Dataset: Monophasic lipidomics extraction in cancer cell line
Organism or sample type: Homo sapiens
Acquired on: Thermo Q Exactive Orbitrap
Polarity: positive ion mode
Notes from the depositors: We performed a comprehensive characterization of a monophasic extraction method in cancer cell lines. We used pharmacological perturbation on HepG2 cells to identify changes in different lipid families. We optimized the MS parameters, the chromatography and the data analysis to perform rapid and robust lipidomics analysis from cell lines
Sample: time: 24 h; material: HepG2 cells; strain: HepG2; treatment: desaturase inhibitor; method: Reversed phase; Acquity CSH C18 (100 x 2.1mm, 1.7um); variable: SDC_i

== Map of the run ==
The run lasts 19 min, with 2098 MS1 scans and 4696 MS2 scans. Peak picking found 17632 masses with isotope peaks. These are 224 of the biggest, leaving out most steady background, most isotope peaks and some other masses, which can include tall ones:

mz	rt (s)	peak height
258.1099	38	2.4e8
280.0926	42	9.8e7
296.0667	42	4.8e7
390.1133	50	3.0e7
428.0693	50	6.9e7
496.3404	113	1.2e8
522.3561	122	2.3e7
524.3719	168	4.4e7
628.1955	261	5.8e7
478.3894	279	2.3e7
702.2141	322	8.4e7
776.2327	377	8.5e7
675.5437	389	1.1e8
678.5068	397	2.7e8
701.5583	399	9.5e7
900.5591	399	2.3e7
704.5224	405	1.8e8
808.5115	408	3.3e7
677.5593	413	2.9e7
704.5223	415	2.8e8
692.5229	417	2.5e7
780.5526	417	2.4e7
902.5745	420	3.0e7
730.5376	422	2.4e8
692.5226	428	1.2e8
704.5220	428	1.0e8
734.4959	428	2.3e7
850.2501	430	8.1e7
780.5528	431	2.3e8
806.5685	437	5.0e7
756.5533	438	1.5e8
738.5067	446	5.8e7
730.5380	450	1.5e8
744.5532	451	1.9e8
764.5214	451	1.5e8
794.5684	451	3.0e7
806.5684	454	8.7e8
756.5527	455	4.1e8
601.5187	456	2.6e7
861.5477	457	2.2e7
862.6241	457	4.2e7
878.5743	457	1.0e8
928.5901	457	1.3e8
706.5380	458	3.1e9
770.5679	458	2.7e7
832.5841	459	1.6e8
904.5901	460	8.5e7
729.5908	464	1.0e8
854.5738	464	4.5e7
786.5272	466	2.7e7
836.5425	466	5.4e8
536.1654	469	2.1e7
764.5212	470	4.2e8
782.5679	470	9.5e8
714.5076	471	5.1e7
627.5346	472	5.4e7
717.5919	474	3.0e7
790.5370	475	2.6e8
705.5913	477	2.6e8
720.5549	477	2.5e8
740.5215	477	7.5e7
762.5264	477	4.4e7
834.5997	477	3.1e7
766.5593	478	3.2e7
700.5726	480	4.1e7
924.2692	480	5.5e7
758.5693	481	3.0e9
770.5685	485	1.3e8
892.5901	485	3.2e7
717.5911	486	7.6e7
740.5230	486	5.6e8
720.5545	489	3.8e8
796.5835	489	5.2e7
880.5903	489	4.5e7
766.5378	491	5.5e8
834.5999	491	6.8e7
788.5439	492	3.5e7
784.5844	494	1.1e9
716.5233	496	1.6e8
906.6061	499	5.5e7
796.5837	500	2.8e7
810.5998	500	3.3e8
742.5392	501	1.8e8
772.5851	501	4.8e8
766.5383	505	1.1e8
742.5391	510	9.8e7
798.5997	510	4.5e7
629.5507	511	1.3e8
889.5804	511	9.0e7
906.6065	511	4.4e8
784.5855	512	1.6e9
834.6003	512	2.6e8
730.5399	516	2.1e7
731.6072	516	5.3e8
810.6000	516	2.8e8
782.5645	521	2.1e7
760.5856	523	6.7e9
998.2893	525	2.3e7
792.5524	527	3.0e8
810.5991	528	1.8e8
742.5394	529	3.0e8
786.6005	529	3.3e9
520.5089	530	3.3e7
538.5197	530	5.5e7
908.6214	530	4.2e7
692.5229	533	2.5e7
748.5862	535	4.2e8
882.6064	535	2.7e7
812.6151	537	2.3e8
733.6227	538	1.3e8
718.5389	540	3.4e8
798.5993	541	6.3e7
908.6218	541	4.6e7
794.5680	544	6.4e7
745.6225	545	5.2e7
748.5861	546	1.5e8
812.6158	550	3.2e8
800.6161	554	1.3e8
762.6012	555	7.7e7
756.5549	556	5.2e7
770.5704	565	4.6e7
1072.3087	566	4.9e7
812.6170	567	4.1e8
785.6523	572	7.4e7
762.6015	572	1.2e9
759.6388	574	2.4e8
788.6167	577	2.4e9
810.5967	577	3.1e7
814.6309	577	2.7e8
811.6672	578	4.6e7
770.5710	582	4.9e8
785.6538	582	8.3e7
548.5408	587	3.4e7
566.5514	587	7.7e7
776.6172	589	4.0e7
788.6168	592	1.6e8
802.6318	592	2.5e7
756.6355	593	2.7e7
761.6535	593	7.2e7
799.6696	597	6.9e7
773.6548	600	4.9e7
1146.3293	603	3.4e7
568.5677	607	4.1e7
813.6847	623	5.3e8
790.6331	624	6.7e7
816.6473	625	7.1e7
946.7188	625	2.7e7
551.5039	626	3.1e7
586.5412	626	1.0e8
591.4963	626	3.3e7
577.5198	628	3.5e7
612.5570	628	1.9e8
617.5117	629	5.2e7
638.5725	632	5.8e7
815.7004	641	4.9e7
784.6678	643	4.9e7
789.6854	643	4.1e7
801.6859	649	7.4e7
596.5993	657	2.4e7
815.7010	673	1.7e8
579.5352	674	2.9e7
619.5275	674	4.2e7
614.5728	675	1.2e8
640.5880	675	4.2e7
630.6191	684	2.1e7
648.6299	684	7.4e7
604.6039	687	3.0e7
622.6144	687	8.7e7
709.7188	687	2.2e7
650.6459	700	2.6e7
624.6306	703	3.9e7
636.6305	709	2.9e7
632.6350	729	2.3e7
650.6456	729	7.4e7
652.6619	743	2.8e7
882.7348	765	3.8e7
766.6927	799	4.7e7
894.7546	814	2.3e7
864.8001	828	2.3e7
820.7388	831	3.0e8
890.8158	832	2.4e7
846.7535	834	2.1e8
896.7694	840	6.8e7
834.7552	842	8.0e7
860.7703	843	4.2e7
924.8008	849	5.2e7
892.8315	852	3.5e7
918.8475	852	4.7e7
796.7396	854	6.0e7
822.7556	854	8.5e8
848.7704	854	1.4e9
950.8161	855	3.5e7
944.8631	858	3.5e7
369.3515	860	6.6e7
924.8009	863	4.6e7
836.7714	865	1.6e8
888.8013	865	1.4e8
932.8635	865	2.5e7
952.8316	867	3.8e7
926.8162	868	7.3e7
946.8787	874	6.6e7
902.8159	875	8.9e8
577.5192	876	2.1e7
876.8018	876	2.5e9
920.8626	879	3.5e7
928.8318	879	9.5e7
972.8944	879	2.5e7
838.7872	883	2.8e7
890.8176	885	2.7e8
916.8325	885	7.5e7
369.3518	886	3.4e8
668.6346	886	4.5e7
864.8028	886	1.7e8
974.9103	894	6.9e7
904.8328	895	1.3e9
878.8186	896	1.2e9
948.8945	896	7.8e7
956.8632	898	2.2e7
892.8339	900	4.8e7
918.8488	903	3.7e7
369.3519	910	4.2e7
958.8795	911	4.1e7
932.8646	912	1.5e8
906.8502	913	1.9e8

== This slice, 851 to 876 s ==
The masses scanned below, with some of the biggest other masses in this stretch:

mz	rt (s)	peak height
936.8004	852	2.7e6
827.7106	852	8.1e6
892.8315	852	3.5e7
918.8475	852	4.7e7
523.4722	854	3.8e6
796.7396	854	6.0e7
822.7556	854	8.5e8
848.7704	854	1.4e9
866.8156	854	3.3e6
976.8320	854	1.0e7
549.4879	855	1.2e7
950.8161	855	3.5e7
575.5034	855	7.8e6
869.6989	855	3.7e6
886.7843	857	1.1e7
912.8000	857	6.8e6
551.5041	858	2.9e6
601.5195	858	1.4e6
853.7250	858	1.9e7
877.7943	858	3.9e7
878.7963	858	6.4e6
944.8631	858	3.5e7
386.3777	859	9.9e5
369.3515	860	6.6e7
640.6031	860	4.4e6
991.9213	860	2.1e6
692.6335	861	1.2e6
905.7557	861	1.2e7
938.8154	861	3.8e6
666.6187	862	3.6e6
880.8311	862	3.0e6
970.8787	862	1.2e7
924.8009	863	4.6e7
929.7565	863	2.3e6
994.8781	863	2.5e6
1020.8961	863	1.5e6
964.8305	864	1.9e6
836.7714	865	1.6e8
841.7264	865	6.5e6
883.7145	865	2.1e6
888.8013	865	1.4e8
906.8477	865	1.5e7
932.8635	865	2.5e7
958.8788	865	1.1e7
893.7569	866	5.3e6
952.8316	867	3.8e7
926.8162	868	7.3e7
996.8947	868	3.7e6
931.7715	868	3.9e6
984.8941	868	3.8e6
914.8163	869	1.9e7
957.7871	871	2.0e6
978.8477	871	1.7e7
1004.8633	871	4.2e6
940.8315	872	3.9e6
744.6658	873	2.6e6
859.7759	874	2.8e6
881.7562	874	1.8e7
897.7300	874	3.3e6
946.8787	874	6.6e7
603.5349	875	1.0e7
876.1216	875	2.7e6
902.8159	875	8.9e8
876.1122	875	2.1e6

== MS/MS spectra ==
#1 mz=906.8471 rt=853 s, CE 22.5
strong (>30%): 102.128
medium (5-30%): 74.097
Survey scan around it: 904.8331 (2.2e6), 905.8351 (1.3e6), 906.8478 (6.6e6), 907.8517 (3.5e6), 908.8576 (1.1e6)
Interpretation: Ion formula probably C57H112NO6+. This scan alone may not settle the call. Confidence 0.83.

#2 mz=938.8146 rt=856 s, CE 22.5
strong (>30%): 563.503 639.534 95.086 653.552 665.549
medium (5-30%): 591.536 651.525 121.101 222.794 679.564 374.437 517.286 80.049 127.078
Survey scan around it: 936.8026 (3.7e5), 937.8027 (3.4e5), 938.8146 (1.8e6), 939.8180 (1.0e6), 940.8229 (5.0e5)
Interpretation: Composition C60H108NO6+; not identified further. Confidence 0.97. Class: Glycerolipids.
Peaks: 679.564 C45H75O4+; 665.549 C44H73O4+; 653.552 C43H73O4+; 651.525 C42H69NO4+•; 639.534 C42H71O4+; 591.536 C38H71O4+; 563.503 C36H67O4+; 121.101 C9H13+; 95.086 C7H11+

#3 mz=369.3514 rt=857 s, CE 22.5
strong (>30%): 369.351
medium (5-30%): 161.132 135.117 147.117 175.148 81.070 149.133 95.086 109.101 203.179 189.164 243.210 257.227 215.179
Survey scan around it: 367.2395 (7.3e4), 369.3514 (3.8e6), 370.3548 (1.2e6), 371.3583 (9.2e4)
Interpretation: Composition C27H45+; not identified further. Confidence 1.00. Class: Steroids and steroid derivatives. May be an in-source fragment.
Peaks: 369.351 C27H45+ precursor; 257.227 C19H29+; 243.210 C18H27+; 215.179 C16H23+; 203.179 C15H23+; 189.164 C14H21+; 175.148 C13H19+; 161.132 C12H17+; 149.133 C11H17+; 147.117 C11H15+; 135.117 C10H15+; 109.101 C8H13+; 95.086 C7H11+; 81.070 C6H9+

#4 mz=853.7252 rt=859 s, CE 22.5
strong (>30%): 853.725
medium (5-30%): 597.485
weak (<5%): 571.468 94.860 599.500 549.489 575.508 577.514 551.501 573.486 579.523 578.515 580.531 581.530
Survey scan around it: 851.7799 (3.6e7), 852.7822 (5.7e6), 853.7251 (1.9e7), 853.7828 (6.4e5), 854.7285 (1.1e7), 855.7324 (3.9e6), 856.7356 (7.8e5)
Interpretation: Ion C53H98NaO6+, likely [M+Na]+ of C53H98O6; structure open. Confidence 0.92.
Peaks: 853.725 C53H98NaO6+ precursor; 597.485 C37H66NaO4+; 577.514 C35H70NaO4+; 571.468 C35H64NaO4+; 549.489 C35H65O4+

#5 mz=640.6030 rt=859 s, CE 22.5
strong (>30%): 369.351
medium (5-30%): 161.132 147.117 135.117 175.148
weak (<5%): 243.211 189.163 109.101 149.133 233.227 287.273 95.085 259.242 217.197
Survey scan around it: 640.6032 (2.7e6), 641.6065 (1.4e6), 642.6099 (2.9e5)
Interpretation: Fragments are those of a cholesteryl ester. Mass fits CE 16:1, C43H74O2, as [M+NH4]+.
Peaks: 369.351 C27H45+; 243.211 C18H27+; 175.148 C13H19+; 161.132 C12H17+; 147.117 C11H15+; 135.117 C10H15+

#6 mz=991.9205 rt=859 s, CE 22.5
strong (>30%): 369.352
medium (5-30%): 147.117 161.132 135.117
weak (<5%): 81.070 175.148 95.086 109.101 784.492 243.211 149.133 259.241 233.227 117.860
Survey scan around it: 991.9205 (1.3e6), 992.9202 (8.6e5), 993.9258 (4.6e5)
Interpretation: Low-mass fragments fit 161.132 C12H17+, 147.117 C11H15+, 135.117 C10H15+.

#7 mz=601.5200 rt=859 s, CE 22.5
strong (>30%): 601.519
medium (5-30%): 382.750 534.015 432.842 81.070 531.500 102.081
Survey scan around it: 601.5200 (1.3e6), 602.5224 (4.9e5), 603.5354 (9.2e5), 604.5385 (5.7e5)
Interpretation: Ion formula probably C39H69O4+. This scan alone may not settle the call.

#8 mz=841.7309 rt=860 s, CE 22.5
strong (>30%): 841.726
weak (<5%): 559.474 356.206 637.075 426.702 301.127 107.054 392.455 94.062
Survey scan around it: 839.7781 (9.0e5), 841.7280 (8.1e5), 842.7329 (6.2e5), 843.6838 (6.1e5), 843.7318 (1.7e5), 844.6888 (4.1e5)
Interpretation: Composition C52H98NaO6+; not identified further. Another ion of the same compound would help confirm this.

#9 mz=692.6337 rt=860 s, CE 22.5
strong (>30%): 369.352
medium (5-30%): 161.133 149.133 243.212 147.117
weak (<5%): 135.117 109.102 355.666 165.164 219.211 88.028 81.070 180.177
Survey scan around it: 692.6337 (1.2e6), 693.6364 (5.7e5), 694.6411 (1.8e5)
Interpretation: Fragments are those of a cholesteryl ester. Mass fits CE 20:3, C47H78O2, as [M+NH4]+.
Peaks: 369.352 C27H45+; 243.212 C18H27+; 161.133 C12H17+; 149.133 C11H17+; 147.117 C11H15+; 135.117 C10H15+; 109.102 C8H13+

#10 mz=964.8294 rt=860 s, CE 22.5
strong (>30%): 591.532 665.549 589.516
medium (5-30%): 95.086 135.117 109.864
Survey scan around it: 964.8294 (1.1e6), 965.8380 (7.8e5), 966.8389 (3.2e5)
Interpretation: Ion C62H110NO6+, likely [M+NH4]+ of C62H106O6; structure open. Confidence 0.90. Class: Glycerolipids.
Peaks: 665.549 C44H73O4+; 591.532 C38H71O4+; 589.516 C38H69O4+; 135.117 C10H15+; 95.086 C7H11+

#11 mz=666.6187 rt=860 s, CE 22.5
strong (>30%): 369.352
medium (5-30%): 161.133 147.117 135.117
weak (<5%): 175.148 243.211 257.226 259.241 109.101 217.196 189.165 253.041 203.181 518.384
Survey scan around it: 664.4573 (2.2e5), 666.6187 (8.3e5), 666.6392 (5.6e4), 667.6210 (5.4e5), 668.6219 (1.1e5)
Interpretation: Fragments are those of a cholesteryl ester. Mass fits CE 18:2, C45H76O2, as [M+NH4]+.
Peaks: 369.352 C27H45+; 161.133 C12H17+; 147.117 C11H15+; 135.117 C10H15+

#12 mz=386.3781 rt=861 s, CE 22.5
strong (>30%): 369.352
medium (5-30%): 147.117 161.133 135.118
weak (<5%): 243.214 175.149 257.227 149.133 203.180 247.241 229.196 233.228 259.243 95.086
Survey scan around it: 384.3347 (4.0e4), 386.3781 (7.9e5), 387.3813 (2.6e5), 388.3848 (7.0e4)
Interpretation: Composition C27H48N+; not identified further. Confidence 1.00.
Peaks: 369.352 C27H45+ (NH3 lost); 161.133 C12H17+; 147.117 C11H15+; 135.118 C10H15+

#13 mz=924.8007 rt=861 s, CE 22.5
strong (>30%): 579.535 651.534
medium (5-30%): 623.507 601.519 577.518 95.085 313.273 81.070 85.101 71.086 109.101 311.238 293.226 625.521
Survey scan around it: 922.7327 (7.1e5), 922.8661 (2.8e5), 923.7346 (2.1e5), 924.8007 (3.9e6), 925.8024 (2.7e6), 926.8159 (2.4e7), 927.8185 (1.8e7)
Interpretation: [M+NH4]+ of TG 56:6, C59H102O6 (rule-based lipid annotation).
Peaks: 651.534 C43H71O4+; 625.521 C41H69O4+; 623.507 C41H67O4+; 601.519 C39H69O4+; 579.535 C37H71O4+; 577.518 C37H69O4+; 313.273 C19H37O3+; 311.238 C22H31O+; 293.226 C22H29+; 109.101 C8H13+; 95.085 C7H11+; 85.101 C6H13+; 81.070 C6H9+; 71.086 C5H11+

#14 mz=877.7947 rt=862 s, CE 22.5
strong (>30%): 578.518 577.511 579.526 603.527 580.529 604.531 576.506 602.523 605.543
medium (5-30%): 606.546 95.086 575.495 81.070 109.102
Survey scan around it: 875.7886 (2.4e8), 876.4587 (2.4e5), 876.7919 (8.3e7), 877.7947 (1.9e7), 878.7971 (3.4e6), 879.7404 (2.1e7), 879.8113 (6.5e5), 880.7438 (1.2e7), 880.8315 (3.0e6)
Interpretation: Ion formula probably C54H105N2O6+. Another ion of the same compound would help confirm this. Confidence 0.86.
Peaks: 606.546 C38H72NO4+; 605.543 C34H73N2O6+; 604.531 C38H70NO4+; 580.529 C36H70NO4+; 578.518 C36H68NO4+; 109.102 C8H13+; 95.086 C7H11+; 81.070 C6H9+

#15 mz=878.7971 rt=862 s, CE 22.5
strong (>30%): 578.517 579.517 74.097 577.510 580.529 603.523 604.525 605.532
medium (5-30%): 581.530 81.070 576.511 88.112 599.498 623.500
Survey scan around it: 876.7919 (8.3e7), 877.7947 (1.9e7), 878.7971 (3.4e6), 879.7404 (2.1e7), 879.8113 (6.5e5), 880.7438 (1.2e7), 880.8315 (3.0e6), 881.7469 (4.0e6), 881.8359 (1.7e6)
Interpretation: Low-mass fragments fit 88.112 C5H14N+, 81.070 C6H9+, 74.097 C4H12N+.

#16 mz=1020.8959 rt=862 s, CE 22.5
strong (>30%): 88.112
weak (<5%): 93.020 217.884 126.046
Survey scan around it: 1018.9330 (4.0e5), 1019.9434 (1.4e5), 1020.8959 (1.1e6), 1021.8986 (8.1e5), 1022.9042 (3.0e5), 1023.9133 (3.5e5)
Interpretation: Ion formula probably C66H118NO6+. Confidence 0.51.

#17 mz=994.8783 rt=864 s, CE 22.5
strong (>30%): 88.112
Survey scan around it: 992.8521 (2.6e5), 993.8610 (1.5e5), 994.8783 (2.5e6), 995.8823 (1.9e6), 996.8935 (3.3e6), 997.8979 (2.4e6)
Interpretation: Ion formula probably C64H116NO6+. Confidence 0.70.

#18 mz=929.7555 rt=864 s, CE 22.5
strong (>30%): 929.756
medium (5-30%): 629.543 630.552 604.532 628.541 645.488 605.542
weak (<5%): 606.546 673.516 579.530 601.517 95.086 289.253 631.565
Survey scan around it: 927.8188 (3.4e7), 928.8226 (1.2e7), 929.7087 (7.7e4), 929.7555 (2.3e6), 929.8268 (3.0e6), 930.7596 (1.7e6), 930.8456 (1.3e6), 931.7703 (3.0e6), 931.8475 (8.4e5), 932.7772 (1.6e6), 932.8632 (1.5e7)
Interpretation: Comes out with scan 13, and the two masses fit one molecule, C59H102O6, as [M+NH4]+ there and [M+Na]+ here. The ion is then C59H102NaO6+.

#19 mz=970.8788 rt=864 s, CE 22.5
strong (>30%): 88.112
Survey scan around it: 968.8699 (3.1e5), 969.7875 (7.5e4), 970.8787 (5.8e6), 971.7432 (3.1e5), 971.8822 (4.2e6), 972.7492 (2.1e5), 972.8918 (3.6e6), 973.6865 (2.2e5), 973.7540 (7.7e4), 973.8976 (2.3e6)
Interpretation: Ion formula probably C62H116NO6+. This scan alone may not settle the call. Confidence 0.72.

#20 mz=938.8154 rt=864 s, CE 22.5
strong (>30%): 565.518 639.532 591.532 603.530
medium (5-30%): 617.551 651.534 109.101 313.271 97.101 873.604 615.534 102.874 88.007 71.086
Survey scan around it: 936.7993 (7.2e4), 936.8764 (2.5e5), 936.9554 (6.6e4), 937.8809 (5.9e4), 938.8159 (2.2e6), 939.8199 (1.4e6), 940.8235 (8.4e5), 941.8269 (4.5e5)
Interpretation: Lipid: TG 57:6 (C60H104O6, [M+NH4]+).
Peaks: 651.534 C43H71O4+; 639.532 C42H71O4+; 617.551 C40H73O4+; 615.534 C40H71O4+; 591.532 C38H71O4+; 565.518 C36H69O4+; 109.101 C8H13+; 97.101 C7H13+; 71.086 C5H11+

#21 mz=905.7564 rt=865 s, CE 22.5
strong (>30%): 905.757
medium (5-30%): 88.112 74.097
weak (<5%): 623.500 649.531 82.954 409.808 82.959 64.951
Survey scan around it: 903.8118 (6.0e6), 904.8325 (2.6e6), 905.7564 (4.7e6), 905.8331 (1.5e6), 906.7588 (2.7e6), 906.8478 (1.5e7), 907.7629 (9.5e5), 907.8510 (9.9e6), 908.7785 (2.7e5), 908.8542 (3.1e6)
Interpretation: Composition C57H102NaO6+; not identified further. This scan alone may not settle the call.

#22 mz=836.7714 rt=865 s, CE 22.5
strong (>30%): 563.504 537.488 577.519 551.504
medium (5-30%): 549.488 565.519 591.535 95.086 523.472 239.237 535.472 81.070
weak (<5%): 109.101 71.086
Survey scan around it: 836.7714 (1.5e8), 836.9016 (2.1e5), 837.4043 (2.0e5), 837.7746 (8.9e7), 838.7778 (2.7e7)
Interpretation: triacylglycerol; TG 49:1; C52H98O6; [M+NH4]+. Sum composition; the individual chains are not resolved.
Peaks: 591.535 C38H71O4+; 577.519 C37H69O4+; 565.519 C36H69O4+; 563.504 C36H67O4+; 551.504 C35H67O4+; 549.488 C35H65O4+; 537.488 C34H65O4+; 535.472 C34H63O4+; 523.472 C33H63O4+; 239.237 C16H31O+; 109.101 C8H13+; 95.086 C7H11+; 81.070 C6H9+; 71.086 C5H11+

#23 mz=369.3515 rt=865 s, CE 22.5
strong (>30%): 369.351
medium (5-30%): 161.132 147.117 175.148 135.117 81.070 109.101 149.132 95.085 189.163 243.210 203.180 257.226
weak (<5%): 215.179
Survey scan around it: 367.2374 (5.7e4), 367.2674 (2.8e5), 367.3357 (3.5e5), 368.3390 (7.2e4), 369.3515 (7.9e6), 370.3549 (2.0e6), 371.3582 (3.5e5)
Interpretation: Composition C27H45+; not identified further. Confidence 1.00. Class: Steroids and steroid derivatives.
Peaks: 369.351 C27H45+ precursor; 257.226 C19H29+; 243.210 C18H27+; 215.179 C16H23+; 203.180 C15H23+; 189.163 C14H21+; 175.148 C13H19+; 161.132 C12H17+; 149.132 C11H17+; 147.117 C11H15+; 135.117 C10H15+; 109.101 C8H13+; 95.085 C7H11+; 81.070 C6H9+

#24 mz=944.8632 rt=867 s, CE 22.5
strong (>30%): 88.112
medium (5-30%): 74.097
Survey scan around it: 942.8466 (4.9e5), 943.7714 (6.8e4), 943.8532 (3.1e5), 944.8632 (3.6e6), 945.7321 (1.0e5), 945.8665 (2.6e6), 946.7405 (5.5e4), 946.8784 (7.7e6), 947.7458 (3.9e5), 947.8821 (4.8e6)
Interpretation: Ion formula probably C60H114NO6+. Confidence 0.83.

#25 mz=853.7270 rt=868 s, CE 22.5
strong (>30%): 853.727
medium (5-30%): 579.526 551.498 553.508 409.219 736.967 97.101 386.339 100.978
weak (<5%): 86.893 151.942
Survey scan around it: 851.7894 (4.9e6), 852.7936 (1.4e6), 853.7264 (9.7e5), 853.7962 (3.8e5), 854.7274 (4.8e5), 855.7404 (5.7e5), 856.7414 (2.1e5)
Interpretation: Composition C53H98NaO6+; not identified further. This scan alone may not settle the call.

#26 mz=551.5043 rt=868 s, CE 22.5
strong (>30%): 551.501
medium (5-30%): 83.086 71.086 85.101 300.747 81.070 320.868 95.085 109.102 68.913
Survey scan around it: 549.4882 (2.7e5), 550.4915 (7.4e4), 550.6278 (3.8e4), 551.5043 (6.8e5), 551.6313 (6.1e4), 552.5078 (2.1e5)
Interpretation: Ion C35H67O4+, likely [M+H-H2O]+ of C35H68O5; structure open. Confidence 0.82.
Peaks: 551.501 C35H67O4+ precursor; 109.102 C8H13+; 95.085 C7H11+; 85.101 C6H13+; 83.086 C6H11+; 81.070 C6H9+; 71.086 C5H11+

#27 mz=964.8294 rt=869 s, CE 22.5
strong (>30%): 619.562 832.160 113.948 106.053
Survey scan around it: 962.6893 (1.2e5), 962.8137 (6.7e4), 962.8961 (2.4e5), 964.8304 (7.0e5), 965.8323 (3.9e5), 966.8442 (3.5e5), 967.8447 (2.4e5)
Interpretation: Ion formula probably C62H110NO6+. This scan alone may not settle the call. Some main peaks are unassigned, so the spectrum may be mixed.

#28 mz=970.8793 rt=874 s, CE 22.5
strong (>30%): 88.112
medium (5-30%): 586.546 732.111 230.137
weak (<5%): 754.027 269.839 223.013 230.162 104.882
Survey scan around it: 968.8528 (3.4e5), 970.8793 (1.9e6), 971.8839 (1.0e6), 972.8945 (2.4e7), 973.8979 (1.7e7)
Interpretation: Ion formula probably C62H116NO6+. Confidence 0.73.

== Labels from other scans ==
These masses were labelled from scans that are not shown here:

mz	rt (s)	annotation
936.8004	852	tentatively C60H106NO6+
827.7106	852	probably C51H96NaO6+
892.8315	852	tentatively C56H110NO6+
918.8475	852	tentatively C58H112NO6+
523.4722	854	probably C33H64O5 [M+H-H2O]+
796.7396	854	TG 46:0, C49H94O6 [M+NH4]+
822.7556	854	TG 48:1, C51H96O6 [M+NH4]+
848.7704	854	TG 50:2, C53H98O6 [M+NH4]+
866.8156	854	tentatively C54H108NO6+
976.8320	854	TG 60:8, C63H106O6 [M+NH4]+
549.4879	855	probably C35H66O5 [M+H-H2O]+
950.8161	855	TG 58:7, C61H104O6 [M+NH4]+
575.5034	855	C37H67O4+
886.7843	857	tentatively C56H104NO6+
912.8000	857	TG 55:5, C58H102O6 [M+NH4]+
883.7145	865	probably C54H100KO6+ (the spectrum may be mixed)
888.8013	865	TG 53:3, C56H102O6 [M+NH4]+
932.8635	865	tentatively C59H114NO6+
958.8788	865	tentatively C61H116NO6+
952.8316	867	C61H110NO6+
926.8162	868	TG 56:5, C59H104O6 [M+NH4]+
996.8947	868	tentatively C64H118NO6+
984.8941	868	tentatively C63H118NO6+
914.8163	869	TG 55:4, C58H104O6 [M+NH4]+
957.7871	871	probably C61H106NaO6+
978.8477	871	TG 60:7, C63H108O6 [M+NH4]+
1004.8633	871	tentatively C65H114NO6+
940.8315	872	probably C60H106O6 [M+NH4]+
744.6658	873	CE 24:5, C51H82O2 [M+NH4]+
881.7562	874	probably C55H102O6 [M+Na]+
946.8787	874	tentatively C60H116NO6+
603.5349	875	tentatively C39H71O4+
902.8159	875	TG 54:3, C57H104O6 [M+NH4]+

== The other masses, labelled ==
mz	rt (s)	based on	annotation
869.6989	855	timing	probably [M+K]+ of the molecule that gives 848.7704 (TG 50:2)
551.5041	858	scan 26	probably C35H68O5 [M+H-H2O]+
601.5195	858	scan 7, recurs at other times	tentatively C39H69O4+ (perhaps background, or a peak's tail)
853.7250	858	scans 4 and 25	probably C53H98O6 [M+Na]+
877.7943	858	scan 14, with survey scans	probably an isotope peak of 874.7852, and not the ion that its scan alone suggests
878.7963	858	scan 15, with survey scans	probably an isotope peak of 874.7852
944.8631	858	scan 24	tentatively C60H114NO6+
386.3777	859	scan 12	C27H48N+
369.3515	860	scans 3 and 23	C27H45+
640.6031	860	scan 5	CE 16:1, C43H74O2 [M+NH4]+
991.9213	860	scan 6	unknown
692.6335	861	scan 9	CE 20:3, C47H78O2 [M+NH4]+
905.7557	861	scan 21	probably C57H102NaO6+
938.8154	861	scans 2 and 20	TG 57:6, C60H104O6 [M+NH4]+
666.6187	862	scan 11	CE 18:2, C45H76O2 [M+NH4]+
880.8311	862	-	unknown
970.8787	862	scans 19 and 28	tentatively C62H116NO6+
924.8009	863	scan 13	TG 56:6, C59H102O6 [M+NH4]+
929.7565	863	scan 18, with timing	probably [M+Na]+ of the molecule that gives 924.8009 (TG 56:6)
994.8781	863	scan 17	tentatively C64H116NO6+
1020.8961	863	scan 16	tentatively C66H118NO6+
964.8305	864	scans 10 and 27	probably C62H106O6 [M+NH4]+
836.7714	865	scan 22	TG 49:1, C52H98O6 [M+NH4]+
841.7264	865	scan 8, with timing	probably [M+Na]+ of the molecule that gives 836.7714 (TG 49:1)
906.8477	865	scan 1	tentatively C57H112NO6+
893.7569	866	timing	probably [M+Na]+ of the molecule that gives 888.8013 (TG 53:3)
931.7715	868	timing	probably [M+Na]+ of the molecule that gives 926.8162 (TG 56:5)
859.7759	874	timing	probably [M+H]+ of the molecule that gives 881.7562 (C55H102O6)
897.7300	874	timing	probably [M+K]+ of the molecule that gives 881.7562 (C55H102O6)
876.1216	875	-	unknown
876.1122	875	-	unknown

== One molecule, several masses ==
- At 854 s, 2 masses probably come from one molecule, TG 50:2 (C53H98O6): 848.7704 [M+NH4]+ and 869.6989 [M+K]+.
- At 863 s, 2 masses probably come from one molecule, TG 56:6 (C59H102O6): 924.8009 [M+NH4]+ and 929.7565 [M+Na]+.
- At 865 s, 2 masses probably come from one molecule, TG 49:1 (C52H98O6): 836.7714 [M+NH4]+ and 841.7264 [M+Na]+.
- At 865 s, 2 masses probably come from one molecule, TG 53:3 (C56H102O6): 888.8013 [M+NH4]+ and 893.7569 [M+Na]+.
- At 868 s, 2 masses probably come from one molecule, TG 56:5 (C59H104O6): 926.8162 [M+NH4]+ and 931.7715 [M+Na]+.
- At 874 s, 3 masses probably come from one molecule, C55H102O6: 881.7562 [M+Na]+, 859.7759 [M+H]+ and 897.7300 [M+K]+.